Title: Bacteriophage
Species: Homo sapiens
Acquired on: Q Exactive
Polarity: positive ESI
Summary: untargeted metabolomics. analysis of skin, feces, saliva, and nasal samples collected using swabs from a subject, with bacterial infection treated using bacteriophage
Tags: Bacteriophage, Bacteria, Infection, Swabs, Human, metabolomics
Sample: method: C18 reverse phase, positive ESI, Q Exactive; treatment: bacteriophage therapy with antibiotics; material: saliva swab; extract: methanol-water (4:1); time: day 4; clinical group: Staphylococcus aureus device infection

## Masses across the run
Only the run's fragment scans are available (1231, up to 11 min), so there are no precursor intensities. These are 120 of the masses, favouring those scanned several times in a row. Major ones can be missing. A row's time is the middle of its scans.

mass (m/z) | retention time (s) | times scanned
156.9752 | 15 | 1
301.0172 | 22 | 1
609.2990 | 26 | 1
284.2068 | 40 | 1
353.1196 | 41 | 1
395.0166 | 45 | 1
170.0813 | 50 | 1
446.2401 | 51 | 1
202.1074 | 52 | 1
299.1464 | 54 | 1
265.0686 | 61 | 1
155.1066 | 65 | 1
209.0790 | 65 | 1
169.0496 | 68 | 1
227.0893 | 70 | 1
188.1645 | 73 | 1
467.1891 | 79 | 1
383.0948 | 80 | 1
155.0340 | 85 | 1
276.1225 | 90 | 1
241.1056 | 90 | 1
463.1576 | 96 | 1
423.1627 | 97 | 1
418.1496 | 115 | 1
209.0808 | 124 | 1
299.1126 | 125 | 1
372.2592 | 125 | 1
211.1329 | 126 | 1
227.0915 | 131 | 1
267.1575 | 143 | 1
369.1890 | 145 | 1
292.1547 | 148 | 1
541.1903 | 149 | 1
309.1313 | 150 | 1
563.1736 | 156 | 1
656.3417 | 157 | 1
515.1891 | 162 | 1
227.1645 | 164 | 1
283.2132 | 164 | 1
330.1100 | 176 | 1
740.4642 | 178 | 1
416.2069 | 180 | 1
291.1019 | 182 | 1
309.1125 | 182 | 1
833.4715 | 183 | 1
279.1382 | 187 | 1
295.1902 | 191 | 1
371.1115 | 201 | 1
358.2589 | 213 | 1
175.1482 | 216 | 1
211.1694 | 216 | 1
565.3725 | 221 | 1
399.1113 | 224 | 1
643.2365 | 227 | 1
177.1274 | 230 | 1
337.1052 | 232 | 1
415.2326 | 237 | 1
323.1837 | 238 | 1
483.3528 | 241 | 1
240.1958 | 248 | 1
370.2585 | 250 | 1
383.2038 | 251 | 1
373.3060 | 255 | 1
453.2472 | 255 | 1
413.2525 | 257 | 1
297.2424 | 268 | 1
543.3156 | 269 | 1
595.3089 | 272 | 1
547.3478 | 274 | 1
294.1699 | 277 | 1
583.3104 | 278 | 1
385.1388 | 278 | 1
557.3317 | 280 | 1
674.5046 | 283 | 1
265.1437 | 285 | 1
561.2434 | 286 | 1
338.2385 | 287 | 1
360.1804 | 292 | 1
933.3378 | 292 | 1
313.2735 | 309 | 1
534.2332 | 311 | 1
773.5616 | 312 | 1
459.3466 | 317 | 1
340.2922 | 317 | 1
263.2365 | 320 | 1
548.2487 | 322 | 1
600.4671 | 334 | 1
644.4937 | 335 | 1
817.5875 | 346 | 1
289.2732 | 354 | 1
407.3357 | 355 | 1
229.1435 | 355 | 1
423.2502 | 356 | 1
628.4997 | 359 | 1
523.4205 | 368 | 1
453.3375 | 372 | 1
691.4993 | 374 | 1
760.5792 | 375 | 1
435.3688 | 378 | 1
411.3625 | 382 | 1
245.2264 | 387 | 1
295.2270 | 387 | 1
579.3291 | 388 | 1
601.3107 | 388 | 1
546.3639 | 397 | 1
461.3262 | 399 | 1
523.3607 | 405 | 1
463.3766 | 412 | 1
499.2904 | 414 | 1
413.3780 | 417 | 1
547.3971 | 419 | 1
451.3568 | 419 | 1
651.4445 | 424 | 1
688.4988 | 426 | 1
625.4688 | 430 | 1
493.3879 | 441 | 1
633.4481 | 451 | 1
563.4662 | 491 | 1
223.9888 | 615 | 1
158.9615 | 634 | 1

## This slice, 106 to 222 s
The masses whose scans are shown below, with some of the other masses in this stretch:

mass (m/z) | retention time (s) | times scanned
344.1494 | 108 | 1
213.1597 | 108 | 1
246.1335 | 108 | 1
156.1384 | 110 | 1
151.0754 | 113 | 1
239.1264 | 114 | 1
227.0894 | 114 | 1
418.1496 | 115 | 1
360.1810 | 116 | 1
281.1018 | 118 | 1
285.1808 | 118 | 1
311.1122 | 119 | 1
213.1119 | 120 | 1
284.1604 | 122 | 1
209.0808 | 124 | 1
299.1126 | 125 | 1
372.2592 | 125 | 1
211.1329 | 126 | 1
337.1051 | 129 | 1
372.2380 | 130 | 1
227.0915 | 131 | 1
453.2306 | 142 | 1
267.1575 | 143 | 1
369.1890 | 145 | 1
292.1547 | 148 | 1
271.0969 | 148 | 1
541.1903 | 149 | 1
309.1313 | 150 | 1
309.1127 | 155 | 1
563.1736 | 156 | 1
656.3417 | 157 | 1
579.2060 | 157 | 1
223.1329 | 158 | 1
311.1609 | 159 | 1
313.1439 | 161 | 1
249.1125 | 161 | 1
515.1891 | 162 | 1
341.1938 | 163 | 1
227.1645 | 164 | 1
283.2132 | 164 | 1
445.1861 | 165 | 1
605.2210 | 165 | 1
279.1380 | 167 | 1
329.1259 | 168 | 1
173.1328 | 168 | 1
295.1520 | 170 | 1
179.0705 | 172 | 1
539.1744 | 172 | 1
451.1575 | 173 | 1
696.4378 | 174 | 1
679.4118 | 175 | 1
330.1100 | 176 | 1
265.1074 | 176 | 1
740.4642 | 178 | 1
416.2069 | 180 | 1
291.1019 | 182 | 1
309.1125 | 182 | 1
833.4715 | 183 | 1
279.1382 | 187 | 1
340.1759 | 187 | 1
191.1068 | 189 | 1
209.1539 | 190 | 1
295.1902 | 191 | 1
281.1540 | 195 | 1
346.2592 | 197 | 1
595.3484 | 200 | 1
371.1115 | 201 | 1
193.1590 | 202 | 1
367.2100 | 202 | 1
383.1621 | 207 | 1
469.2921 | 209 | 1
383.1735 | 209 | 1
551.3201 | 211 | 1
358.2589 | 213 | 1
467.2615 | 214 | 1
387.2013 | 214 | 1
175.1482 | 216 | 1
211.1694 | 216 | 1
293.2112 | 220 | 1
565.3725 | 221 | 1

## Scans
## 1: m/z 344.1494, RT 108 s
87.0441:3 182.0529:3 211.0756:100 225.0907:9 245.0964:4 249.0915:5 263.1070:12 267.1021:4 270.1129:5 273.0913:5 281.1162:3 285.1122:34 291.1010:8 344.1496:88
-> Ion formula probably C19H22NO5+.
Peaks: 344.1496 C19H22NO5+ (precursor); 291.1010 C19H15O3+; 285.1122 C17H17O4+; 273.0913 C19H13O2+; 270.1129 C16H16NO3+; 263.1070 C18H15O2+; 249.0915 C17H13O2+; 245.0964 C18H13O+; 225.0907 C15H13O2+; 211.0756 C14H11O2+

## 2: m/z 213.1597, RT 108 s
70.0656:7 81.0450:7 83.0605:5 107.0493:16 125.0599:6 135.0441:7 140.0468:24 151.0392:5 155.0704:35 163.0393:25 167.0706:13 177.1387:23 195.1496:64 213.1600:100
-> Likely formula C11H20N2O2 ([M+H]+, ion C11H21N2O2+).
Peaks: 213.1600 C11H21N2O2+ (precursor); 195.1496 C11H19N2O+; 177.1387 C11H17N2+; 125.0599 C7H9O2+; 107.0493 C7H7O+; 83.0605 C4H7N2+; 81.0450 C4H5N2+; 70.0656 C4H8N+

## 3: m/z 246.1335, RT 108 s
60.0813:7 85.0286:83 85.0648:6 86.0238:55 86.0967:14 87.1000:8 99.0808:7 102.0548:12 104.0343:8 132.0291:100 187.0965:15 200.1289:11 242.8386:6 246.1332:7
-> Fragments are those of a acylcarnitine. Mass fits CAR 4:1;O, C11H19NO5, as [M+H]+.
Peaks: 246.1332 C11H20NO5+ (precursor); 200.1289 C10H18NO3+; 187.0965 C9H15O4+; 132.0291 C4H6NO4+; 104.0343 C3H6NO3+; 102.0548 C4H8NO2+; 99.0808 C6H11O+; 86.0967 C5H12N+; 86.0238 C3H4NO2+; 85.0648 C5H9O+; 85.0286 C4H5O2+; 60.0813 C3H10N+

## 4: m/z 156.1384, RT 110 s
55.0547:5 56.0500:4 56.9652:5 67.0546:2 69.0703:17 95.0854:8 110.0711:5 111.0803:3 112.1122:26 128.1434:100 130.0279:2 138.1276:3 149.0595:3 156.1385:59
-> Likely formula C9H17NO ([M+H]+, ion C9H18NO+).
Peaks: 156.1385 C9H18NO+ (precursor); 128.1434 C8H18N+; 112.1122 C7H14N+; 95.0854 C7H11+; 69.0703 C5H9+; 55.0547 C4H7+

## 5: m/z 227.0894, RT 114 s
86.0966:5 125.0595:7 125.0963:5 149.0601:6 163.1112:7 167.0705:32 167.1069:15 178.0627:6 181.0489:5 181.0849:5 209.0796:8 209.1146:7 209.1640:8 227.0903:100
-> Precursor loses H2O to 209.0796, CH2O2 to 181.0849. Low-mass fragments fit 125.0963 C8H13O+, 125.0595 C7H9O2+. No formula scored well. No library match.

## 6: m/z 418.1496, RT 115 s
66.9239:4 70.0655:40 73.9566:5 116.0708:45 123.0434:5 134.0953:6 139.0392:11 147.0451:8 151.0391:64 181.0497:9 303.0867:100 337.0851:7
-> Likely formula C21H23NO8 ([M+H]+, ion C21H24NO8+). Likely class: Flavonoids.
Possible structures for C21H23NO8 [M+H]+ (probability): O=C(O)C1CCCN1Cc1c(O)cc(O)c2c1OC(c1ccc(O)c(O)c1)C(O)C2 (in silico) 17%; none of these 83%
Peaks: 303.0867 C16H15O6+; 181.0497 C9H9O4+; 151.0391 C8H7O3+; 147.0451 C9H7O2+; 139.0392 C7H7O3+; 123.0434 C7H7O2+; 116.0708 C5H10NO2+; 70.0655 C4H8N+

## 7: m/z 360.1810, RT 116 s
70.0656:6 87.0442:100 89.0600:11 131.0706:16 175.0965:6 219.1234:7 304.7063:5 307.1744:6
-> Level 4: C20H26NO5+.
Peaks: 219.1234 C10H19O5+; 175.0965 C8H15O4+; 131.0706 C6H11O3+; 87.0442 C4H7O2+; 70.0656 C4H8N+

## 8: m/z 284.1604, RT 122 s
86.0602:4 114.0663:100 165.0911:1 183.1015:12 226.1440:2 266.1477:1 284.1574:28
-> Formula C13H21N3O4 ([M+H]+), rings plus double bonds: 5. No structure assigned.
Peaks: 284.1574 C13H22N3O4+ (precursor); 183.1015 C10H15O3+; 114.0663 C4H8N3O+; 86.0602 C4H8NO+

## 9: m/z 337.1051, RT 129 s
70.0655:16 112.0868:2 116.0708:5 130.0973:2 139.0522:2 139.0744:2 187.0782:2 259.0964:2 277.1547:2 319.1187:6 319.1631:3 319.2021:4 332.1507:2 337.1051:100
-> Low-mass fragments fit 130.0973 C5H12N3O+, 116.0708 C5H10NO2+, 112.0868 C5H10N3+, 70.0655 C4H8N+. No formula scored well. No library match.

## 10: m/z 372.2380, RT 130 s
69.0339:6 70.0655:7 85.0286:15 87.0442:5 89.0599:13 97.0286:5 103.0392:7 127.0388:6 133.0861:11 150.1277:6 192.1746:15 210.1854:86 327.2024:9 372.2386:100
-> Likely formula C19H33NO6 ([M+H]+, ion C19H34NO6+).
Peaks: 372.2386 C19H34NO6+ (precursor); 210.1854 C13H24NO+; 192.1746 C13H22N+; 150.1277 C10H16N+; 133.0861 C6H13O3+; 127.0388 C6H7O3+; 103.0392 C4H7O3+; 97.0286 C5H5O2+; 89.0599 C4H9O2+; 87.0442 C4H7O2+; 85.0286 C4H5O2+; 70.0655 C4H8N+; 69.0339 C4H5O+

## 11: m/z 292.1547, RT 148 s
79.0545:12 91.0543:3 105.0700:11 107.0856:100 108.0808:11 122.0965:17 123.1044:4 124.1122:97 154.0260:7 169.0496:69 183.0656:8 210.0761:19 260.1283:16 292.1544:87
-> Ion formula C16H22NO4+; adduct and structure open.
Peaks: 292.1544 C16H22NO4+ (precursor); 260.1283 C15H18NO3+; 210.0761 C10H12NO4+; 183.0656 C9H11O4+; 169.0496 C8H9O4+; 124.1122 C8H14N+; 122.0965 C8H12N+; 108.0808 C7H10N+; 107.0856 C8H11+; 105.0700 C8H9+; 79.0545 C6H7+

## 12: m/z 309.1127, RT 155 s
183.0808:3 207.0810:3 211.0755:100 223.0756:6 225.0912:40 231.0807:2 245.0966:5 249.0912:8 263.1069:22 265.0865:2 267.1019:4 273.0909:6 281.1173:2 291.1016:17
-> Ion formula C19H17O4+; adduct and structure open.
Peaks: 291.1016 C19H15O3+; 273.0909 C19H13O2+; 263.1069 C18H15O2+; 249.0912 C17H13O2+; 245.0966 C18H13O+; 225.0912 C15H13O2+; 223.0756 C15H11O2+; 211.0755 C14H11O2+

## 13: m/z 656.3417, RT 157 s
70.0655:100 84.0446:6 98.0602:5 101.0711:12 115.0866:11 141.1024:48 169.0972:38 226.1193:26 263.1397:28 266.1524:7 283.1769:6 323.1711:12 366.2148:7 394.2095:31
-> Likely formula C32H45N7O8 ([M+H]+, ion C32H46N7O8+). Likely class: Polypeptides.
Possible structures for C32H45N7O8 [M+H]+ (probability): CC(N)C(=O)N1CCCC1C(=O)N1CCCC1C(=O)NC(CCC(N)=O)C(=O)N1CCCC1C(=O)NC(Cc1ccccc1)C(=O)O (in silico) 22%; none of these 78%
Peaks: 394.2095 C18H28N5O5+; 283.1769 C13H23N4O3+; 263.1397 C14H19N2O3+; 226.1193 C10H16N3O3+; 169.0972 C8H13N2O2+; 141.1024 C7H13N2O+; 115.0866 C5H11N2O+; 101.0711 C4H9N2O+; 98.0602 C5H8NO+; 84.0446 C4H6NO+; 70.0655 C4H8N+

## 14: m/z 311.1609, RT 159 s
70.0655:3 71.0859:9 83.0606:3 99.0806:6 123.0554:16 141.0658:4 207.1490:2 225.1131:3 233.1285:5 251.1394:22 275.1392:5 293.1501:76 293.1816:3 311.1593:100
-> Ion formula C15H23N2O5+; adduct and structure open.
Peaks: 311.1593 C15H23N2O5+ (precursor); 293.1501 C15H21N2O4+; 275.1392 C15H19N2O3+; 251.1394 C13H19N2O3+; 233.1285 C13H17N2O2+; 141.0658 C6H9N2O2+; 123.0554 C6H7N2O+; 99.0806 C6H11O+; 83.0606 C4H7N2+; 71.0859 C5H11+

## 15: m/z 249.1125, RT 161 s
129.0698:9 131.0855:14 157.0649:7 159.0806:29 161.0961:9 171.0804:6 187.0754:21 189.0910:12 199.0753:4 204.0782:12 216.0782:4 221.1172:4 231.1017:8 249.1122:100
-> Ion formula C14H17O4+; adduct and structure open.
Peaks: 249.1122 C14H17O4+ (precursor); 231.1017 C14H15O3+; 221.1172 C13H17O3+; 216.0782 C13H12O3+•; 204.0782 C12H12O3+•; 199.0753 C13H11O2+; 189.0910 C12H13O2+; 187.0754 C12H11O2+; 171.0804 C12H11O+; 161.0961 C11H13O+; 159.0806 C11H11O+; 157.0649 C11H9O+; 131.0855 C10H11+; 129.0698 C10H9+

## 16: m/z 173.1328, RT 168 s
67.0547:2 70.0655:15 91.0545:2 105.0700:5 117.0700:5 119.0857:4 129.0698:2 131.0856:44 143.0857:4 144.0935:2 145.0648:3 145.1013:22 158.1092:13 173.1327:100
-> Precursor loses C2H4 to 145.1013, C3H6 to 131.0856, C4H8 to 117.0700, C5H8 to 105.0700. Low-mass fragments fit 145.1013 C11H13+, 143.0857 C11H11+, 131.0856 C10H11+, 129.0698 C10H9+, 119.0857 C9H11+, 117.0700 C9H9+, 105.0700 C8H9+. No formula scored well. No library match.

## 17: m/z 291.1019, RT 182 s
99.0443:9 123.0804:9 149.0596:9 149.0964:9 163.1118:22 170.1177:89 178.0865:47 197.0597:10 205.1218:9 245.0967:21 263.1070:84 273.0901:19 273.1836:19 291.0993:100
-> Precursor loses CO to 263.1070, CH2O2 to 245.0967. Low-mass fragments fit 170.1177 C9H16NO2+, 149.0964 C10H13O+, 123.0804 C8H11O+, 99.0443 C5H7O2+. No formula scored well. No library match.

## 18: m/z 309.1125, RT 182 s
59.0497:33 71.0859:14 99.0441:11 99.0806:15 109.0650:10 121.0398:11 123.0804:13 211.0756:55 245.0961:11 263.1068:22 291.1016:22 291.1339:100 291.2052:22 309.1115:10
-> Ion formula probably C19H17O4+.
Peaks: 309.1115 C19H17O4+ (precursor); 291.1016 C19H15O3+; 263.1068 C18H15O2+; 245.0961 C18H13O+; 211.0756 C14H11O2+; 123.0804 C8H11O+; 109.0650 C7H9O+; 99.0441 C5H7O2+; 59.0497 C3H7O+

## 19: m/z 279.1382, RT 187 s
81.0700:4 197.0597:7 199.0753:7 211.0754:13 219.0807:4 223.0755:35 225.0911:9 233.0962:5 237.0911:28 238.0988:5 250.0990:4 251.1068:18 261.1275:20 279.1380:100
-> Ion formula C19H19O2+; adduct and structure open.
Peaks: 279.1380 C19H19O2+ (precursor); 261.1275 C19H17O+; 251.1068 C17H15O2+; 250.0990 C17H14O2+•; 238.0988 C16H14O2+•; 237.0911 C16H13O2+; 233.0962 C17H13O+; 225.0911 C15H13O2+; 223.0755 C15H11O2+; 219.0807 C16H11O+; 211.0754 C14H11O2+; 199.0753 C13H11O2+; 197.0597 C13H9O2+; 81.0700 C6H9+

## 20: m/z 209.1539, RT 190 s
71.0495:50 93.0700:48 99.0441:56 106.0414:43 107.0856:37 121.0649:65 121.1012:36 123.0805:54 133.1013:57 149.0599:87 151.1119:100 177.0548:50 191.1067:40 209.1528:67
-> Likely formula C13H20O2 ([M+H]+, ion C13H21O2+).
Peaks: 209.1528 C13H21O2+ (precursor); 151.1119 C10H15O+; 133.1013 C10H13+; 123.0805 C8H11O+; 121.1012 C9H13+; 121.0649 C8H9O+; 107.0856 C8H11+; 106.0414 C7H6O+•; 99.0441 C5H7O2+; 93.0700 C7H9+; 71.0495 C4H7O+

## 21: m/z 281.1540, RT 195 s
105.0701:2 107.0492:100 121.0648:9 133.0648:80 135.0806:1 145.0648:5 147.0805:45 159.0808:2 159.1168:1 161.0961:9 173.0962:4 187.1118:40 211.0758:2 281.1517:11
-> Ion formula C19H21O2+; adduct and structure open.
Peaks: 281.1517 C19H21O2+ (precursor); 187.1118 C13H15O+; 161.0961 C11H13O+; 147.0805 C10H11O+; 145.0648 C10H9O+; 133.0648 C9H9O+; 121.0648 C8H9O+; 107.0492 C7H7O+

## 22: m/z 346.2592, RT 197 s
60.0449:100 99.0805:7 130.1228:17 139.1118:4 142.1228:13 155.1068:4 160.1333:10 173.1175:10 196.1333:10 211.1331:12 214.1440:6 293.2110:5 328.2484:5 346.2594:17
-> Ion formula probably C18H36NO5+. Another ion of the same compound would help confirm this.
Peaks: 346.2594 C18H36NO5+ (precursor); 328.2484 C18H34NO4+; 293.2110 C18H29O3+; 214.1440 C11H20NO3+; 173.1175 C9H17O3+; 160.1333 C8H18NO2+; 99.0805 C6H11O+

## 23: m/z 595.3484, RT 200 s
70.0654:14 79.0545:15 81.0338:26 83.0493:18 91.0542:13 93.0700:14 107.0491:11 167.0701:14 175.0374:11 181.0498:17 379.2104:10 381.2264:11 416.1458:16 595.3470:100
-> Low-mass fragments fit 107.0491 C7H7O+, 93.0700 C7H9+, 91.0542 C7H7+, 83.0493 C5H7O+, 81.0338 C5H5O+, 79.0545 C6H7+, 70.0654 C4H8N+. No formula scored well. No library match.

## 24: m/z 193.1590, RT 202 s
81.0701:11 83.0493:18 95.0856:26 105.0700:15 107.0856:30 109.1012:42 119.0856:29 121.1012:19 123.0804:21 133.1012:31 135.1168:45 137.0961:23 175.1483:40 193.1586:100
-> Ion formula C13H21O+; adduct and structure open.
Possible structures for C13H20O [M+H]+ (probability): Ionone, CC(=O)C=CC1C(C)=CCCC1(C)C 19%; 4-[(E)-but-2-enyl]-3,5,5-trimethylcyclohex-2-en-1-one, CC=CCC1C(C)=CC(=O)CC1(C)C (in silico) 3%; none of these 78%
Peaks: 193.1586 C13H21O+ (precursor); 175.1483 C13H19+; 137.0961 C9H13O+; 135.1168 C10H15+; 133.1012 C10H13+; 123.0804 C8H11O+; 121.1012 C9H13+; 119.0856 C9H11+; 109.1012 C8H13+; 107.0856 C8H11+; 105.0700 C8H9+; 95.0856 C7H11+; 83.0493 C5H7O+; 81.0701 C6H9+

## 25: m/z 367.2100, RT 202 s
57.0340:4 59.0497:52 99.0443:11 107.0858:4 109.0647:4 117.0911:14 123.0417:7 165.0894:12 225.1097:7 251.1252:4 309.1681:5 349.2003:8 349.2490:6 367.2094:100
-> Precursor loses H2O to 349.2003. Low-mass fragments fit 117.0911 C6H13O2+, 109.0647 C7H9O+, 107.0858 C8H11+, 99.0443 C5H7O2+, 59.0497 C3H7O+, 57.0340 C3H5O+. No formula scored well. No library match.

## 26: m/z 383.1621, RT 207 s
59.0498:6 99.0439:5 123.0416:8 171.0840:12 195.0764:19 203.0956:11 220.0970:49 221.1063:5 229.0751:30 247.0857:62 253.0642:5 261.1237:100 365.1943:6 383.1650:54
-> Low-mass fragments fit 99.0439 C5H7O2+, 59.0498 C3H7O+. No formula scored well. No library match.

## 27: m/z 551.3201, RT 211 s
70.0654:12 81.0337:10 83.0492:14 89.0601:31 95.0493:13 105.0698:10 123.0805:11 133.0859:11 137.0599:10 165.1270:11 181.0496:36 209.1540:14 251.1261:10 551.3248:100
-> Low-mass fragments fit 133.0859 C6H13O3+, 123.0805 C8H11O+, 105.0698 C8H9+, 95.0493 C6H7O+, 89.0601 C4H9O2+, 83.0492 C5H7O+, 81.0337 C5H5O+, 70.0654 C4H8N+. No formula scored well. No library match.

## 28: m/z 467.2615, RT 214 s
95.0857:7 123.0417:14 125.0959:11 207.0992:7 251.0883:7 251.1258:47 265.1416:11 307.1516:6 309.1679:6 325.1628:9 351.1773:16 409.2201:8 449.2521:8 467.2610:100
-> Likely formula C23H40O8 ([M+Na]+, ion C23H40NaO8+). This scan alone may not settle the call.
Peaks: 467.2610 C23H40NaO8+ (precursor); 449.2521 C23H38NaO7+; 409.2201 C20H34NaO7+; 351.1773 C17H28NaO6+; 325.1628 C15H26NaO6+; 309.1679 C15H26NaO5+; 307.1516 C15H24NaO5+; 265.1416 C13H22NaO4+; 251.1258 C12H20NaO4+; 251.0883 C11H16NaO5+; 207.0992 C10H16NaO3+; 125.0959 C8H13O+; 123.0417 C5H8NaO2+; 95.0857 C7H11+

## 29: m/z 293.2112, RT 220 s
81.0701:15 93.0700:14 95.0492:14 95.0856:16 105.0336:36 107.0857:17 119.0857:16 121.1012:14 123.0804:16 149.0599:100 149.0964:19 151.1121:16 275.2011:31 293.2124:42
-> Ion formula C18H29O3+; adduct and structure open.
Peaks: 293.2124 C18H29O3+ (precursor); 275.2011 C18H27O2+; 151.1121 C10H15O+; 149.0964 C10H13O+; 149.0599 C9H9O2+; 123.0804 C8H11O+; 121.1012 C9H13+; 119.0857 C9H11+; 107.0857 C8H11+; 105.0336 C7H5O+; 95.0856 C7H11+; 95.0492 C6H7O+; 93.0700 C7H9+; 81.0701 C6H9+

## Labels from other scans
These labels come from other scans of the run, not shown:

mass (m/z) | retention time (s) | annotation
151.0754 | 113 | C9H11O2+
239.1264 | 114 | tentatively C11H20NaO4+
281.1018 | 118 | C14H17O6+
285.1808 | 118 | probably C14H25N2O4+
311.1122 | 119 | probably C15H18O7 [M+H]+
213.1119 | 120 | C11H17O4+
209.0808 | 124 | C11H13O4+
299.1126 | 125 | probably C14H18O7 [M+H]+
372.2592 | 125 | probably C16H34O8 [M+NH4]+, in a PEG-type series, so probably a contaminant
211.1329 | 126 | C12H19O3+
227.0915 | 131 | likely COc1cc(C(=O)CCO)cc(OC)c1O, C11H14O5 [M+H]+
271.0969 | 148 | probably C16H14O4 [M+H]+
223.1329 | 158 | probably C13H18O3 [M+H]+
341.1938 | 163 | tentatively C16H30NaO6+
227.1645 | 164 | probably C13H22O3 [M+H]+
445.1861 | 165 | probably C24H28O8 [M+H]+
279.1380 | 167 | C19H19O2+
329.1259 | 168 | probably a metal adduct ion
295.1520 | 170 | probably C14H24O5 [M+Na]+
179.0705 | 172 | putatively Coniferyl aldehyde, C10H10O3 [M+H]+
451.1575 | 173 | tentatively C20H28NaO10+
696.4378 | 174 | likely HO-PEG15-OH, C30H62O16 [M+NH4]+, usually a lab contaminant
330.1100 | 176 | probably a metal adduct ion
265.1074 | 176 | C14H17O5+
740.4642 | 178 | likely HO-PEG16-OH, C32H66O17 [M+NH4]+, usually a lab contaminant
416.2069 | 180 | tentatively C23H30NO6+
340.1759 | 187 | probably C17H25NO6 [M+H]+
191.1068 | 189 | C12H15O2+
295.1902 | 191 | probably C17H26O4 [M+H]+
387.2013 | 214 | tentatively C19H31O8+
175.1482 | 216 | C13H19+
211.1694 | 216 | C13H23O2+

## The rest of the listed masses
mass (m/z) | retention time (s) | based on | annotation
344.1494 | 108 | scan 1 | tentatively C19H22NO5+
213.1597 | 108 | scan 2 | probably C11H20N2O2 [M+H]+
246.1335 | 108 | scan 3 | CAR 4:1;O, C11H19NO5 [M+H]+
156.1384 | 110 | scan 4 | probably C9H17NO [M+H]+
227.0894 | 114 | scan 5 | no label
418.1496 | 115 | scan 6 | probably C21H23NO8 [M+H]+
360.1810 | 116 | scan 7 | C20H26NO5+
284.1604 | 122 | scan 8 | probably C13H21N3O4 [M+H]+
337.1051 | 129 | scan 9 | no label
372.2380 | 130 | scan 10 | probably C19H33NO6 [M+H]+
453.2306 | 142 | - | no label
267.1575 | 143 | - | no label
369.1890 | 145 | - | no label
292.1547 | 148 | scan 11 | C16H22NO4+
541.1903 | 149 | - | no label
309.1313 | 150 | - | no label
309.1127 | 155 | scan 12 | C19H17O4+
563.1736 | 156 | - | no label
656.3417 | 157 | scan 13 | probably C32H45N7O8 [M+H]+
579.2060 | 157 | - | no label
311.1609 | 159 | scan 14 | C15H23N2O5+
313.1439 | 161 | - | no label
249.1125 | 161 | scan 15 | C14H17O4+
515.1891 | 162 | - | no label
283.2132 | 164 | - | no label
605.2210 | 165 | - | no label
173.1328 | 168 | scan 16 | no label
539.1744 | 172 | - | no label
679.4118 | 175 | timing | probably [M+H]+ of the molecule that gives 696.4378 (likely HO-PEG15-OH), usually a lab contaminant
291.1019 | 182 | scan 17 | no label
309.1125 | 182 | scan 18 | tentatively C19H17O4+
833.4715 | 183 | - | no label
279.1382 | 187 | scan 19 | C19H19O2+
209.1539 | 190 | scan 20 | probably C13H20O2 [M+H]+
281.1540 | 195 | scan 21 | C19H21O2+
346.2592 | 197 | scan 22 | tentatively C18H36NO5+
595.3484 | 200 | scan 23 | no label
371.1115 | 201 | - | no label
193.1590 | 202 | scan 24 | C13H21O+
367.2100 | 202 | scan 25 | no label
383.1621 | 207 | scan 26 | no label
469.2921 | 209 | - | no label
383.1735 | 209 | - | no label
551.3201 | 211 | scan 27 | no label
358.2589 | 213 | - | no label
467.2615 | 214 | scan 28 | probably C23H40O8 [M+Na]+
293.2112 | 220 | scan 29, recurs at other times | C18H29O3+ (perhaps background, or a peak's tail)
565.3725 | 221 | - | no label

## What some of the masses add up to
- At 174 s, 2 masses probably come from one molecule, likely HO-PEG15-OH (C30H62O16), usually a lab contaminant: 696.4378 [M+NH4]+ and 679.4118 [M+H]+.